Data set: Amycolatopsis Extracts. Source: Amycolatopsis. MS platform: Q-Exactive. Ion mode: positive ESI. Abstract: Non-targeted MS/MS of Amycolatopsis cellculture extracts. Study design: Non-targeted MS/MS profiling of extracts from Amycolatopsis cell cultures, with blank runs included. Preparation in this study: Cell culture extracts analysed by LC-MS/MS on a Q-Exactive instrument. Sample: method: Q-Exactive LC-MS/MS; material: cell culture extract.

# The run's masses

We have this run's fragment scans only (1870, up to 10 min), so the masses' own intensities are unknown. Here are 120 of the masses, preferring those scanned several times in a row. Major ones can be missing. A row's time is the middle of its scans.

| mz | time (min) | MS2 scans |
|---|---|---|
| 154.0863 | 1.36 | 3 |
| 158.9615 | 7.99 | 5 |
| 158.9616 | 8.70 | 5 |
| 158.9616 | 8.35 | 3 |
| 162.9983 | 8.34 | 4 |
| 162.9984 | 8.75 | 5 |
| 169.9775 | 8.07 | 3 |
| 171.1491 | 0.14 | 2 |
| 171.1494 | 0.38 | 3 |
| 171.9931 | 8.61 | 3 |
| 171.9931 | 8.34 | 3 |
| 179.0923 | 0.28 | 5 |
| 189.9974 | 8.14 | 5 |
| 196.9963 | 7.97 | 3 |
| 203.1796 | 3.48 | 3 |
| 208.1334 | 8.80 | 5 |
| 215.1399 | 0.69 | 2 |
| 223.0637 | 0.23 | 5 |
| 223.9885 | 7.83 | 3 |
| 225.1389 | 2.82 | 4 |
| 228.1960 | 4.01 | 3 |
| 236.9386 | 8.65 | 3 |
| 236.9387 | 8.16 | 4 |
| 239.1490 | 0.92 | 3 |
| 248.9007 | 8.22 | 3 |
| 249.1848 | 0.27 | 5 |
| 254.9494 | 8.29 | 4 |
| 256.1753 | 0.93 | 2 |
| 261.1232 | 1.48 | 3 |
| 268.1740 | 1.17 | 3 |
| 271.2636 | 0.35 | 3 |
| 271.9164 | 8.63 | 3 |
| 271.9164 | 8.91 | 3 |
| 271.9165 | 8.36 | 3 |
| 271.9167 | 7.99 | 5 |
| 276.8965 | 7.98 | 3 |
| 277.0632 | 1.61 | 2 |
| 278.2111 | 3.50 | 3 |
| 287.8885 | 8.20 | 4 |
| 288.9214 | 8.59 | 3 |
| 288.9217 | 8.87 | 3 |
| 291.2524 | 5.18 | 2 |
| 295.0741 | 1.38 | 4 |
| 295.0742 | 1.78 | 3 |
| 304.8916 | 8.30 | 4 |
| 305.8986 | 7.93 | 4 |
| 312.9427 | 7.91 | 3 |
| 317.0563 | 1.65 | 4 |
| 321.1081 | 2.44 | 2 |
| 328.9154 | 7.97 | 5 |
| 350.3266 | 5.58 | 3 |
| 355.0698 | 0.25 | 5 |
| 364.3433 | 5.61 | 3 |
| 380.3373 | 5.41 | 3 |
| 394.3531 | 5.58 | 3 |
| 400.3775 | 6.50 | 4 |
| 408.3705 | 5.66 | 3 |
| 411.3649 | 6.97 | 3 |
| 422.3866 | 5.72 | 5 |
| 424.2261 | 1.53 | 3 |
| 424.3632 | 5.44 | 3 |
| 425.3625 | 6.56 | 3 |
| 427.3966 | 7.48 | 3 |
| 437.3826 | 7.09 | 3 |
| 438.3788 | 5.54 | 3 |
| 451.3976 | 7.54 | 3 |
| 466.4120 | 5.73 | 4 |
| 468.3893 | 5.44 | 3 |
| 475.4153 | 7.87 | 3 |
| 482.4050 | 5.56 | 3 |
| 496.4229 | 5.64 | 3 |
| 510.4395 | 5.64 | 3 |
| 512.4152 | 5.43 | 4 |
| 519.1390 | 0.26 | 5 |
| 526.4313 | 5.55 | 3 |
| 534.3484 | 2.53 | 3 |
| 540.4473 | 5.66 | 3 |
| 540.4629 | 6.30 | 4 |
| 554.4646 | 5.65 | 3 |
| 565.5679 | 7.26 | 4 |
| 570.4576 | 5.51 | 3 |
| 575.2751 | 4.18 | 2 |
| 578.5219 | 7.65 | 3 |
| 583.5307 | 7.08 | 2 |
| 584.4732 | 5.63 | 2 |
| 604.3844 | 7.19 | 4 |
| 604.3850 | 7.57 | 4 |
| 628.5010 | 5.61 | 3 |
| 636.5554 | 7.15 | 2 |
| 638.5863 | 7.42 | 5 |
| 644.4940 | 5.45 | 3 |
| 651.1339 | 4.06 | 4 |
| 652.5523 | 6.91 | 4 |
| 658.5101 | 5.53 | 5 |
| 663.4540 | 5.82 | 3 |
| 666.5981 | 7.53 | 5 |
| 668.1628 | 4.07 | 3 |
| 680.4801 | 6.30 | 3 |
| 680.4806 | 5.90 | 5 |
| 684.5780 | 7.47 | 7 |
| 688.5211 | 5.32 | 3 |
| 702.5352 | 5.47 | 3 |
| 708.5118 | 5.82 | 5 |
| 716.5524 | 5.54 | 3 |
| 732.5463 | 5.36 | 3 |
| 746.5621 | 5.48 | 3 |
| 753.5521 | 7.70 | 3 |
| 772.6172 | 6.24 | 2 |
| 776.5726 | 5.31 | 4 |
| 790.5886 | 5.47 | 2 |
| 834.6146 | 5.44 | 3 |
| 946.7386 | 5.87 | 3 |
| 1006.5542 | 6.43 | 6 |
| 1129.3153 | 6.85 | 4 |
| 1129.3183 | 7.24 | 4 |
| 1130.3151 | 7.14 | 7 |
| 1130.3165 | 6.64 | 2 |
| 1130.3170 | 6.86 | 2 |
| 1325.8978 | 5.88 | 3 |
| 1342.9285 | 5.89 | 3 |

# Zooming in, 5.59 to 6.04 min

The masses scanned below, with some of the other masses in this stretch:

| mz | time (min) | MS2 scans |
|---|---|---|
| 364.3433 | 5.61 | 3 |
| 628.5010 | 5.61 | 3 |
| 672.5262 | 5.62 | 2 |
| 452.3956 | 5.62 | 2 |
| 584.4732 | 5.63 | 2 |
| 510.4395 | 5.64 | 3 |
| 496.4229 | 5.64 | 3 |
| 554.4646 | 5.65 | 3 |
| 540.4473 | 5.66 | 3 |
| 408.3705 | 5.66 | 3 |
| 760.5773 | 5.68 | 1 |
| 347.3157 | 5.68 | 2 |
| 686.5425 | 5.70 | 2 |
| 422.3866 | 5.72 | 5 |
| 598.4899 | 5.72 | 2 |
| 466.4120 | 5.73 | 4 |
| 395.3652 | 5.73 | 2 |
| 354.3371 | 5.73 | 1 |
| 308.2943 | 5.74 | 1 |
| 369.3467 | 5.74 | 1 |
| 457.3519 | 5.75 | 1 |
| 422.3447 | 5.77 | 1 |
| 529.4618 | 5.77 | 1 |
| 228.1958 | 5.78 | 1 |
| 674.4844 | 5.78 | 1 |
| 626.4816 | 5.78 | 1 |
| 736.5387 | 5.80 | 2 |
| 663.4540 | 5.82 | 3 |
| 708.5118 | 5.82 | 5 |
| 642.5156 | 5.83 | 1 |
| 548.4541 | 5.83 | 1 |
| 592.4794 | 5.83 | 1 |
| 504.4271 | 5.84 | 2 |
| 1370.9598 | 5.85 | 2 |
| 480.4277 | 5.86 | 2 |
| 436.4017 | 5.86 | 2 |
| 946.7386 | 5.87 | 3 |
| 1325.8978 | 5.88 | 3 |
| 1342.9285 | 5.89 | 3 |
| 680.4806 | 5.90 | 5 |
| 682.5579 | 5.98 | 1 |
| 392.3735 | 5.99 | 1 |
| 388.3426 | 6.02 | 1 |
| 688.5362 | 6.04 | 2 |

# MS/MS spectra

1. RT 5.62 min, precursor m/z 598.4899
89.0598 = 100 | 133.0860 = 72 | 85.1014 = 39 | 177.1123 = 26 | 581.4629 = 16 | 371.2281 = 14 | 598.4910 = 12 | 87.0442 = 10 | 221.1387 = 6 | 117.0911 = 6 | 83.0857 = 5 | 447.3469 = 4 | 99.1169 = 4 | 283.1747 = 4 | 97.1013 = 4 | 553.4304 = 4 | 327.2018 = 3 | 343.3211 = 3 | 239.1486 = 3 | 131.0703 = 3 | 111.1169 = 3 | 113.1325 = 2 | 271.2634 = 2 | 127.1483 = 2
Tentatively CCCCCCCCCCCCCCCOCCOCCOCCOCCOCCOCCOCCOCCO or a related isomer (C31H64O9, [M+NH4]+).
Peaks: 598.4910 precursor; 581.4629 C31H65O9+ loss of NH3; 371.2281 C16H35O9+; 283.1747 C12H27O7+; 117.0911 C6H13O2+; 99.1169 C7H15+; 97.1013 C7H13+; 87.0442 C4H7O2+; 85.1014 C6H13+; 83.0857 C6H11+

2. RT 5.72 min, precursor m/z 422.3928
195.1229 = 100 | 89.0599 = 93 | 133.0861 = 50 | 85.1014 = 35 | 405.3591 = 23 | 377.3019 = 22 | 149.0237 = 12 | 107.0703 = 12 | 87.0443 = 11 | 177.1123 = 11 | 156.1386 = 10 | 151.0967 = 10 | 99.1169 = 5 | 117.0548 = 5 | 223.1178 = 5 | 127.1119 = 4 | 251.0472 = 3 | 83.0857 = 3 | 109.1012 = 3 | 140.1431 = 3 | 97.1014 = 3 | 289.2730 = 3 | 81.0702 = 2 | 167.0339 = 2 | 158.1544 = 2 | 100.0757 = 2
By mass alone: 156.1386 C9H18NO+, 107.0703 C4H11O3+, 99.1169 C7H15+, 89.0599 C4H9O2+, 87.0443 C4H7O2+, 85.1014 C6H13+.

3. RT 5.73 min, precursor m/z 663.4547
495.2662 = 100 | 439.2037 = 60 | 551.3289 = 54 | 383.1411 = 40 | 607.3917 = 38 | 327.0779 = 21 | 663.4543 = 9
[M+H]+ of Tris(2,4-di-tert-butylphenyl)phosphate (C42H63O4P); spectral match. CC(C)(C)c1ccc(OP(=O)(Oc2ccc(C(C)(C)C)cc2C(C)(C)C)Oc2ccc(C(C)(C)C)cc2C(C)(C)C)c(C(C)(C)C)c1.
Peaks: 663.4543 precursor; 607.3917 C38H56O4P+ loss of C4H8; 551.3289 C34H48O4P+; 495.2662 C30H40O4P+; 439.2037 C26H32O4P+; 383.1411 C22H24O4P+

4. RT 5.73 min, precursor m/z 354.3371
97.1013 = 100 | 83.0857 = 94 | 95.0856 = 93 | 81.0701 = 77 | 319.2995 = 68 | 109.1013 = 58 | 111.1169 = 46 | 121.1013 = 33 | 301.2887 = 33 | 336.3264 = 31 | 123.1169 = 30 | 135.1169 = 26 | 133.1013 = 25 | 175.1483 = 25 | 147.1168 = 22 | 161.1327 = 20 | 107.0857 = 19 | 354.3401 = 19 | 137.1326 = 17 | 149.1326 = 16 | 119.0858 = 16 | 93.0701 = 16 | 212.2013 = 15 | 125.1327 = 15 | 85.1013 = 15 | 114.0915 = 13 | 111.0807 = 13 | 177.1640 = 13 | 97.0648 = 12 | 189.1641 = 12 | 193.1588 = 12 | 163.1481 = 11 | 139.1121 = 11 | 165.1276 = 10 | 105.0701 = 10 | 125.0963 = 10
Ion formula C22H44NO2+; adduct and structure open.
Peaks: 354.3401 precursor; 336.3264 C22H42NO+ loss of H2O; 319.2995 C22H39O+ loss of H2O + NH3; 301.2887 C22H37+ loss of 2 H2O + NH3; 212.2013 C13H26NO+; 193.1588 C13H21O+; 189.1641 C14H21+; 177.1640 C13H21+; 175.1483 C13H19+; 165.1276 C11H17O+; 163.1481 C12H19+; 161.1327 C12H17+; 149.1326 C11H17+; 147.1168 C11H15+; 139.1121 C9H15O+; 137.1326 C10H17+; 135.1169 C10H15+; 133.1013 C10H13+; 125.1327 C9H17+; 125.0963 C8H13O+; 123.1169 C9H15+; 121.1013 C9H13+; 119.0858 C9H11+; 114.0915 C6H12NO+; 111.1169 C8H15+; 111.0807 C7H11O+; 109.1013 C8H13+; 107.0857 C8H11+; 105.0701 C8H9+; 97.1013 C7H13+; 97.0648 C6H9O+; 95.0856 C7H11+; 93.0701 C7H9+; 85.1013 C6H13+; 83.0857 C6H11+; 81.0701 C6H9+

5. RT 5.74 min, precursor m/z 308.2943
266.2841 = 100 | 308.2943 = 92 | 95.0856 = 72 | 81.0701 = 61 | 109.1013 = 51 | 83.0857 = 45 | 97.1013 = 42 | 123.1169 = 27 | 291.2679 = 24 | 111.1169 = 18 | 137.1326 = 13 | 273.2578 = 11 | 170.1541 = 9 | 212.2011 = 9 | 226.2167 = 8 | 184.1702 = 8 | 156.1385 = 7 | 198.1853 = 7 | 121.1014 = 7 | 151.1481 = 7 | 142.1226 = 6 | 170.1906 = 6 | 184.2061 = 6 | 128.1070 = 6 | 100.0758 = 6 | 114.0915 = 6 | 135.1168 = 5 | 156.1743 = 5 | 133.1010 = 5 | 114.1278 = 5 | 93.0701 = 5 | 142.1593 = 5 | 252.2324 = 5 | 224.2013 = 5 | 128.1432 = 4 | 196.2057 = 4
Ion formula C20H38NO+; adduct and structure open.
Ranked candidates for C20H37NO [M+H]+: N-[(9Z,12Z)-octadeca-9,12-dienyl]acetamide, CCCCCC=CCC=CCCCCCCCCNC(C)=O 40%; not listed 60%
Peaks: 308.2943 precursor; 291.2679 C20H35O+ loss of NH3; 273.2578 C20H33+ loss of H2O + NH3; 266.2841 C18H36N+ loss of C2H2O; 252.2324 C16H30NO+ loss of C4H8; 226.2167 C14H28NO+ loss of C6H10; 224.2013 C14H26NO+ loss of C6H12; 212.2011 C13H26NO+ loss of C7H12; 198.1853 C12H24NO+; 196.2057 C13H26N+; 184.2061 C12H26N+; 184.1702 C11H22NO+; 170.1906 C11H24N+; 170.1541 C10H20NO+; 156.1743 C10H22N+; 156.1385 C9H18NO+; 151.1481 C11H19+; 142.1593 C9H20N+; 142.1226 C8H16NO+; 137.1326 C10H17+; 135.1168 C10H15+; 133.1010 C10H13+; 128.1432 C8H18N+; 128.1070 C7H14NO+; 123.1169 C9H15+; 121.1014 C9H13+; 114.1278 C7H16N+; 114.0915 C6H12NO+; 111.1169 C8H15+; 109.1013 C8H13+; 100.0758 C5H10NO+; 97.1013 C7H13+; 95.0856 C7H11+; 93.0701 C7H9+; 83.0857 C6H11+; 81.0701 C6H9+

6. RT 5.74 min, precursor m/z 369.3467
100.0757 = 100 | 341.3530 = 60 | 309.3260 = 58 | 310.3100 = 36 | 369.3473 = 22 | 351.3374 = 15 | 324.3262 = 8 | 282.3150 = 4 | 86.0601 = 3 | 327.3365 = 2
Ion C22H45N2O2+; neutral C22H44N2O2, RDBE 2; structure open.
Peaks: 369.3473 precursor; 351.3374 C22H43N2O+ loss of H2O; 341.3530 C21H45N2O+ loss of CO; 324.3262 C21H42NO+ loss of CH3NO; 310.3100 C20H40NO+ loss of C2H5NO; 309.3260 C20H41N2+ loss of C2H4O2; 282.3150 C19H40N+ loss of C3H5NO2; 100.0757 C5H10NO+

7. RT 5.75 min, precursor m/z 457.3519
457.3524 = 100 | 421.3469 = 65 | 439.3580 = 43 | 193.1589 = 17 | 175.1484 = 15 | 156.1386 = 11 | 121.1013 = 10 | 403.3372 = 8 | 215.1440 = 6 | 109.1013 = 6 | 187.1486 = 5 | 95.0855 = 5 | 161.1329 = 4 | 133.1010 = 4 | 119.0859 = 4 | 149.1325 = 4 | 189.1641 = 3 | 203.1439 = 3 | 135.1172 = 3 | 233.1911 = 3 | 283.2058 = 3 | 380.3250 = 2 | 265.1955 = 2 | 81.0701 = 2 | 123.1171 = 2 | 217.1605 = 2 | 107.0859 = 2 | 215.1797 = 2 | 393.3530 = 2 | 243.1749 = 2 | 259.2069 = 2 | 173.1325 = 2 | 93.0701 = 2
By mass alone: 161.1329 C12H17+, 156.1386 C9H18NO+, 149.1325 C11H17+, 133.1010 C10H13+, 121.1013 C9H13+, 119.0859 C9H11+, 109.1013 C8H13+, 95.0855 C7H11+.

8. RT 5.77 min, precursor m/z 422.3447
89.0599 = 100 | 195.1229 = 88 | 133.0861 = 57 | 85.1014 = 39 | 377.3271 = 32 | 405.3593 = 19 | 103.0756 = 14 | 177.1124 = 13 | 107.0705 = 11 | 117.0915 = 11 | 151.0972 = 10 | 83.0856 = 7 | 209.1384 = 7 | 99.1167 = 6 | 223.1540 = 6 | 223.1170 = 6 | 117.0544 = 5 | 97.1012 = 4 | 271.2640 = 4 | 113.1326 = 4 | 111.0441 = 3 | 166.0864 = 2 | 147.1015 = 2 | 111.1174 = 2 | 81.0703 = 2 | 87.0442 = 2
Ion C22H48NO6+, likely [M+NH4]+ of C22H44O6; structure open. Likely class: Carboxylic acids and derivatives.
Ranked candidates for C22H44O6 [M+NH4]+: CCCCCCCCCCCCCOCCOCCOCCOCCOC=O (in silico) 12%; not listed 88%
Peaks: 377.3271 C21H45O5+ loss of CH3NO; 271.2640 C17H35O2+; 223.1540 C10H23O5+; 223.1170 C9H19O6+; 209.1384 C9H21O5+; 195.1229 C8H19O5+; 151.0972 C6H15O4+; 117.0915 C6H13O2+; 117.0544 C5H9O3+; 113.1326 C8H17+; 107.0705 C4H11O3+; 103.0756 C5H11O2+; 99.1167 C7H15+; 97.1012 C7H13+; 85.1014 C6H13+; 83.0856 C6H11+

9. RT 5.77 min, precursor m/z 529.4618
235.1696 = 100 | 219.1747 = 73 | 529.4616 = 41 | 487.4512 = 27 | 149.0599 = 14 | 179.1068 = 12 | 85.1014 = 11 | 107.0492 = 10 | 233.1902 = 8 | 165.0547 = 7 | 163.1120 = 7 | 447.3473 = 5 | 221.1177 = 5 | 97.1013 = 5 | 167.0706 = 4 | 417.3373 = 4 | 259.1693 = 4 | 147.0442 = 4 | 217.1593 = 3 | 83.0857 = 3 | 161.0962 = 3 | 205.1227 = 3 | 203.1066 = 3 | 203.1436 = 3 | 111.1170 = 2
Ion formula probably C35H61O3+.
Peaks: 529.4616 precursor; 487.4512 C33H59O2+ loss of C2H2O; 417.3373 C27H45O3+; 259.1693 C17H23O2+; 235.1696 C15H23O2+; 233.1902 C16H25O+; 221.1177 C13H17O3+; 219.1747 C15H23O+; 179.1068 C11H15O2+; 167.0706 C9H11O3+; 165.0547 C9H9O3+; 163.1120 C11H15O+; 149.0599 C9H9O2+; 147.0442 C9H7O2+; 107.0492 C7H7O+; 97.1013 C7H13+; 85.1014 C6H13+

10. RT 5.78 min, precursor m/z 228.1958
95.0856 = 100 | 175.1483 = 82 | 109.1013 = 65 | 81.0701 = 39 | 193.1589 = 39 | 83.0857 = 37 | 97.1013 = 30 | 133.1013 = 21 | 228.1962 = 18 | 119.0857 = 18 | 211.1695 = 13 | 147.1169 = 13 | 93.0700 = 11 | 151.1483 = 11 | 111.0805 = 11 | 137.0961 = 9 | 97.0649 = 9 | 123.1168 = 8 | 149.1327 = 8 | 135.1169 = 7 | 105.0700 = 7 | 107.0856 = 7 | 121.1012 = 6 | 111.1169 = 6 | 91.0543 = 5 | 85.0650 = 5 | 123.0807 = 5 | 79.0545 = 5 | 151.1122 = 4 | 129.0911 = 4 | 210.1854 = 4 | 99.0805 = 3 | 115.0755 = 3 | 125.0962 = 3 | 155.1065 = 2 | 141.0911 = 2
Ion formula C13H26NO2+; adduct and structure open. Likely class: Fatty Acyls.
Peaks: 228.1962 precursor; 211.1695 C13H23O2+ loss of NH3; 193.1589 C13H21O+ loss of H2O + NH3; 175.1483 C13H19+ loss of 2 H2O + NH3; 151.1483 C11H19+ loss of C2H7NO2; 151.1122 C10H15O+; 149.1327 C11H17+; 147.1169 C11H15+; 135.1169 C10H15+; 133.1013 C10H13+; 129.0911 C7H13O2+ loss of C6H13N; 123.1168 C9H15+; 123.0807 C8H11O+; 121.1012 C9H13+; 119.0857 C9H11+; 111.1169 C8H15+; 111.0805 C7H11O+; 109.1013 C8H13+; 107.0856 C8H11+; 105.0700 C8H9+; 97.1013 C7H13+; 97.0649 C6H9O+; 95.0856 C7H11+; 93.0700 C7H9+; 91.0543 C7H7+; 85.0650 C5H9O+; 83.0857 C6H11+; 81.0701 C6H9+; 79.0545 C6H7+

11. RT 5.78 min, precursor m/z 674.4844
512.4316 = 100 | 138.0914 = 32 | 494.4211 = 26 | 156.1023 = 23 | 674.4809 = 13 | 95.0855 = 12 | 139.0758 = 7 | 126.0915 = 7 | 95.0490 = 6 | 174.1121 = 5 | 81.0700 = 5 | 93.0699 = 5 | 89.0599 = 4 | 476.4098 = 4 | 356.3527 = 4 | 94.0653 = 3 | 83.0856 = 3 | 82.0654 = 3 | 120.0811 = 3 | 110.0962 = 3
Lipid HexCer 30:2;O4 (C36H67NO10, [M+H]+); chains and positions are not fixed.
Peaks: 674.4809 precursor; 512.4316 C30H58NO5+; 494.4211 C30H56NO4+; 174.1121 C8H16NO3+; 156.1023 C8H14NO2+; 139.0758 C8H11O2+; 138.0914 C8H12NO+; 126.0915 C7H12NO+; 95.0855 C7H11+; 95.0490 C6H7O+; 93.0699 C7H9+; 81.0700 C6H9+

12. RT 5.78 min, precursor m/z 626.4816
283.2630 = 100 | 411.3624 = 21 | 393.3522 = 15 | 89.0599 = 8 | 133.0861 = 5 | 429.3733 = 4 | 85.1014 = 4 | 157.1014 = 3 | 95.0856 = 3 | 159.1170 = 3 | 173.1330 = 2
Ion C32H68NO10+, likely [M+NH4]+ of C32H64O10; structure open. Likely class: Fatty Acyls.
Ranked candidates for C32H64O10 [M+NH4]+: CCCCCCCCCCCCCCCC(=O)OCCOCCOCCOCCOCCOCCOCCOCCO 52%; not listed 48%
Peaks: 283.2630 C18H35O2+; 133.0861 C6H13O3+; 89.0599 C4H9O2+

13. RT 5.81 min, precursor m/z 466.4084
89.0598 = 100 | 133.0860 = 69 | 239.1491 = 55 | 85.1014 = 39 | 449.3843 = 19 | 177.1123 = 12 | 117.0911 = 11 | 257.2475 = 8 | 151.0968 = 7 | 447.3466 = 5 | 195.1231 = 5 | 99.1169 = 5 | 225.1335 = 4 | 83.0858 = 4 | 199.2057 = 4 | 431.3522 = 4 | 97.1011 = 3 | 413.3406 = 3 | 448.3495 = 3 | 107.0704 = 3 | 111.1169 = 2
Tentatively CCCCCCCCCCCCCCCOCCOCCOCCOCCOCCO or a related isomer (C25H52O6, [M+NH4]+).
Peaks: 449.3843 C25H53O6+ loss of NH3; 239.1491 C10H23O6+; 195.1231 C8H19O5+; 151.0968 C6H15O4+; 117.0911 C6H13O2+; 99.1169 C7H15+; 85.1014 C6H13+

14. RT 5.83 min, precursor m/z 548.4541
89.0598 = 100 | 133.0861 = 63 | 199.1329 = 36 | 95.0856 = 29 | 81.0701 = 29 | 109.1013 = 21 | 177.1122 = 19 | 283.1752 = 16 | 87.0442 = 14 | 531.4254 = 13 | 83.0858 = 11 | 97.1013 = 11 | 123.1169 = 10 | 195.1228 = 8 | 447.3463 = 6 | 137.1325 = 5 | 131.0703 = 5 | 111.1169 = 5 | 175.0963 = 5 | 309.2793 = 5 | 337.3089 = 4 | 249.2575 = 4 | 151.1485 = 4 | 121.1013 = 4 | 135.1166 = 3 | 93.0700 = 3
Ion C30H62NO7+, likely [M+NH4]+ of C30H58O7; structure open.
Ranked candidates for C30H58O7 [M+NH4]+: CCCCCC=CCC=CCCCCCCCCOCCOCCOCCOCCOCCOCCO (in silico) 20%; not listed 80%
Peaks: 531.4254 C30H59O7+ loss of NH3; 283.1752 C12H27O7+; 249.2575 C18H33+; 199.1329 C11H19O3+; 195.1228 C8H19O5+; 175.0963 C8H15O4+; 151.1485 C11H19+; 137.1325 C10H17+; 131.0703 C6H11O3+; 123.1169 C9H15+; 111.1169 C8H15+; 109.1013 C8H13+; 97.1013 C7H13+; 95.0856 C7H11+; 87.0442 C4H7O2+; 83.0858 C6H11+; 81.0701 C6H9+

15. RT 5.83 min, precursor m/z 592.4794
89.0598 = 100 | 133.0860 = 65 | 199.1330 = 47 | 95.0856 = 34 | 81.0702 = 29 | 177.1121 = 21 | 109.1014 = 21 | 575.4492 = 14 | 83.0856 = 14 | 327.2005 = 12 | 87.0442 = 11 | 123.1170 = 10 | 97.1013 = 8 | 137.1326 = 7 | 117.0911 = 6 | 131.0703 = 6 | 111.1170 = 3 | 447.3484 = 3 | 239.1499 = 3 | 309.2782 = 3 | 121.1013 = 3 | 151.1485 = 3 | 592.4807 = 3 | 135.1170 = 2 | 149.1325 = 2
Ion C32H66NO8+, likely [M+NH4]+ of C32H62O8; structure open.
Ranked candidates for C32H62O8 [M+NH4]+: CCCCCC=CCC=CCCCCCCCCOCCOCCOCCOCCOCCOCCOCCO (in silico) 21%; not listed 79%
Peaks: 592.4807 precursor; 575.4492 C32H63O8+ loss of NH3; 327.2005 C14H31O8+; 199.1330 C11H19O3+; 137.1326 C10H17+; 131.0703 C6H11O3+; 123.1170 C9H15+; 117.0911 C6H13O2+; 109.1014 C8H13+; 97.1013 C7H13+; 95.0856 C7H11+; 87.0442 C4H7O2+; 83.0856 C6H11+; 81.0702 C6H9+

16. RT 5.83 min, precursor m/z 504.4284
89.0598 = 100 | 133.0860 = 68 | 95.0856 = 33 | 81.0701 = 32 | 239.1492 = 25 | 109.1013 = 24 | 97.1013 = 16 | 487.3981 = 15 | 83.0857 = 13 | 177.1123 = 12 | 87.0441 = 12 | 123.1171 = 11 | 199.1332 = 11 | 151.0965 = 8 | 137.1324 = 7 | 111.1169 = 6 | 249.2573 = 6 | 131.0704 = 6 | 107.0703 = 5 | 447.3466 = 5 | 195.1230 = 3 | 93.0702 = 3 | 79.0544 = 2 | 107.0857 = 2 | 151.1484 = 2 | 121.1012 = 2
Ion C28H58NO6+, likely [M+NH4]+ of C28H54O6; structure open.
Ranked candidates for C28H54O6 [M+NH4]+: CCCCCC=CCC=CCCCCCCCCOCCOCCOCCOCCOCCO (in silico) 17%; not listed 83%
Peaks: 487.3981 C28H55O6+ loss of NH3; 249.2573 C18H33+; 239.1492 C10H23O6+; 199.1332 C11H19O3+; 151.0965 C6H15O4+; 137.1324 C10H17+; 131.0704 C6H11O3+; 123.1171 C9H15+; 111.1169 C8H15+; 109.1013 C8H13+; 107.0703 C4H11O3+; 97.1013 C7H13+; 95.0856 C7H11+; 87.0441 C4H7O2+; 83.0857 C6H11+; 81.0701 C6H9+

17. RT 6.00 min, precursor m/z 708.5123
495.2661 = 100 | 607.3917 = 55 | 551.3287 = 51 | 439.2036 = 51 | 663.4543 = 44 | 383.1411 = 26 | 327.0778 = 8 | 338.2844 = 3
Losses from the precursor: C2H7N to 663.4543. Ranked ion formulas (unconfirmed): C44H71NO4P+, score 0.09.

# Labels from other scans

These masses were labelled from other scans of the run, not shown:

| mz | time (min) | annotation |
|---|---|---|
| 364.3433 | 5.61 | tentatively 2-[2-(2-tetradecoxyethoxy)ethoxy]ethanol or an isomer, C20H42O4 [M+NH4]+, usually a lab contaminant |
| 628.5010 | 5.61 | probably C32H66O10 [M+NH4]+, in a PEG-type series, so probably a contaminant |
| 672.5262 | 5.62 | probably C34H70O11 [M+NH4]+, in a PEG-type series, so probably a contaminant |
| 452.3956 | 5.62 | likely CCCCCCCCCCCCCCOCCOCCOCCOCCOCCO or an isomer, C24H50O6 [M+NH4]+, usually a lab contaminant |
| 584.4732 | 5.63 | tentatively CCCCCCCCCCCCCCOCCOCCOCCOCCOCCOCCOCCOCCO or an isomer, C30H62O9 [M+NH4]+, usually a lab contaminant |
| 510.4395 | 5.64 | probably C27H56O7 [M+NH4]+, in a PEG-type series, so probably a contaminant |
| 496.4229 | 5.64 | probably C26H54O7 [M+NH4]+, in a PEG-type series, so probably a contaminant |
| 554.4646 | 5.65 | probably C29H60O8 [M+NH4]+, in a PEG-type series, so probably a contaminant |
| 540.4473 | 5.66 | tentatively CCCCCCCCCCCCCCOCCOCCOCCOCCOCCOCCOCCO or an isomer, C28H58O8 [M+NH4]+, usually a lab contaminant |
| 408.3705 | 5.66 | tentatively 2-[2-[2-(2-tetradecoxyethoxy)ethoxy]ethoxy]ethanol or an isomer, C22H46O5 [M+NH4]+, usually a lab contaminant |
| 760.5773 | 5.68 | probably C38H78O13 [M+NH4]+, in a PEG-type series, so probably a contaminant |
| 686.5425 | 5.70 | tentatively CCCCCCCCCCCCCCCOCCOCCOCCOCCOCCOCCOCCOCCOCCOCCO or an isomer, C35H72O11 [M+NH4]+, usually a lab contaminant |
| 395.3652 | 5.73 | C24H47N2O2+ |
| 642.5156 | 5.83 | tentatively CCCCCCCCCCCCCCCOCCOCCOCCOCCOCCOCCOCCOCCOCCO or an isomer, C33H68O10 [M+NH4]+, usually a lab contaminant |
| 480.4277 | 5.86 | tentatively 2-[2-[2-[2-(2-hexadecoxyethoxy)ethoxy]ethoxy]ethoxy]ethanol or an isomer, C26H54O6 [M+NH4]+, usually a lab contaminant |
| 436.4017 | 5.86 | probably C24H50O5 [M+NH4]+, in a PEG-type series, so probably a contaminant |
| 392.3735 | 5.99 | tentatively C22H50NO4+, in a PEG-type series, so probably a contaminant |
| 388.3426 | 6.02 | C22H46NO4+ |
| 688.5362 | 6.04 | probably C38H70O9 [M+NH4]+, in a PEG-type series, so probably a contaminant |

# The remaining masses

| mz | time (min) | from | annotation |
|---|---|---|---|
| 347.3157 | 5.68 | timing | probably [M+H]+ of the molecule that gives 364.3433 (tentatively 2-[2-(2-tetradecoxyethoxy)ethoxy]ethanol or an isomer), usually a lab contaminant |
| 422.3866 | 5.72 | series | probably a PEG-type polymer or detergent, in a series 44.026 Da apart in neutral mass |
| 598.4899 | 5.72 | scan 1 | tentatively CCCCCCCCCCCCCCCOCCOCCOCCOCCOCCOCCOCCOCCO or an isomer, C31H64O9 [M+NH4]+, usually a lab contaminant |
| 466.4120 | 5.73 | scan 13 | tentatively CCCCCCCCCCCCCCCOCCOCCOCCOCCOCCO or an isomer, C25H52O6 [M+NH4]+, usually a lab contaminant |
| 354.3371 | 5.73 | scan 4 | C22H44NO2+ |
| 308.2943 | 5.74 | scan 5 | C20H38NO+ |
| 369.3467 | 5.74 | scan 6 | C22H45N2O2+ |
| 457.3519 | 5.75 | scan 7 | not assigned |
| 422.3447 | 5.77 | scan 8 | probably C22H44O6 [M+NH4]+ |
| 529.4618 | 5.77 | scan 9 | tentatively C35H61O3+ |
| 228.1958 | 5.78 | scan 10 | C13H26NO2+ |
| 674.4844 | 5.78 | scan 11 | HexCer 30:2;O4, C36H67NO10 [M+H]+ |
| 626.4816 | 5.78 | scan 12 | probably C32H64O10 [M+NH4]+ |
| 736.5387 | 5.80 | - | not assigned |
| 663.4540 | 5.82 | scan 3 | putatively Tris(2,4-di-tert-butylphenyl)phosphate, C42H63O4P [M+H]+, usually a lab contaminant |
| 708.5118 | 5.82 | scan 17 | not assigned |
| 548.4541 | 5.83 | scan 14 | probably C30H58O7 [M+NH4]+ |
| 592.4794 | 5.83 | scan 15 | probably C32H62O8 [M+NH4]+ |
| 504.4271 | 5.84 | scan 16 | probably C28H54O6 [M+NH4]+ |
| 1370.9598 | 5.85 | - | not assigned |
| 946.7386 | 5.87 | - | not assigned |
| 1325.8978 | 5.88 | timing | probably [2M+H]+ of the molecule that gives 663.4540 (putatively Tris(2,4-di-tert-butylphenyl)phosphate), usually a lab contaminant |
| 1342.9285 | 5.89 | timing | probably [2M+NH4]+ of the molecule that gives 663.4540 (putatively Tris(2,4-di-tert-butylphenyl)phosphate), usually a lab contaminant |
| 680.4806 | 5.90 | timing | probably [M+NH4]+ of the molecule that gives 663.4540 (putatively Tris(2,4-di-tert-butylphenyl)phosphate), usually a lab contaminant |
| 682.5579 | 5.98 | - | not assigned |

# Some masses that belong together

- At 5.61 min, 2 masses probably come from one molecule, tentatively 2-[2-(2-tetradecoxyethoxy)ethoxy]ethanol or an isomer (C20H42O4), usually a lab contaminant: 364.3433 [M+NH4]+ and 347.3157 [M+H]+.
- At 5.82 min, 4 masses probably come from one molecule, putatively Tris(2,4-di-tert-butylphenyl)phosphate (C42H63O4P), usually a lab contaminant: 663.4540 [M+H]+, 680.4806 [M+NH4]+, 1325.8978 [2M+H]+ and 1342.9285 [2M+NH4]+.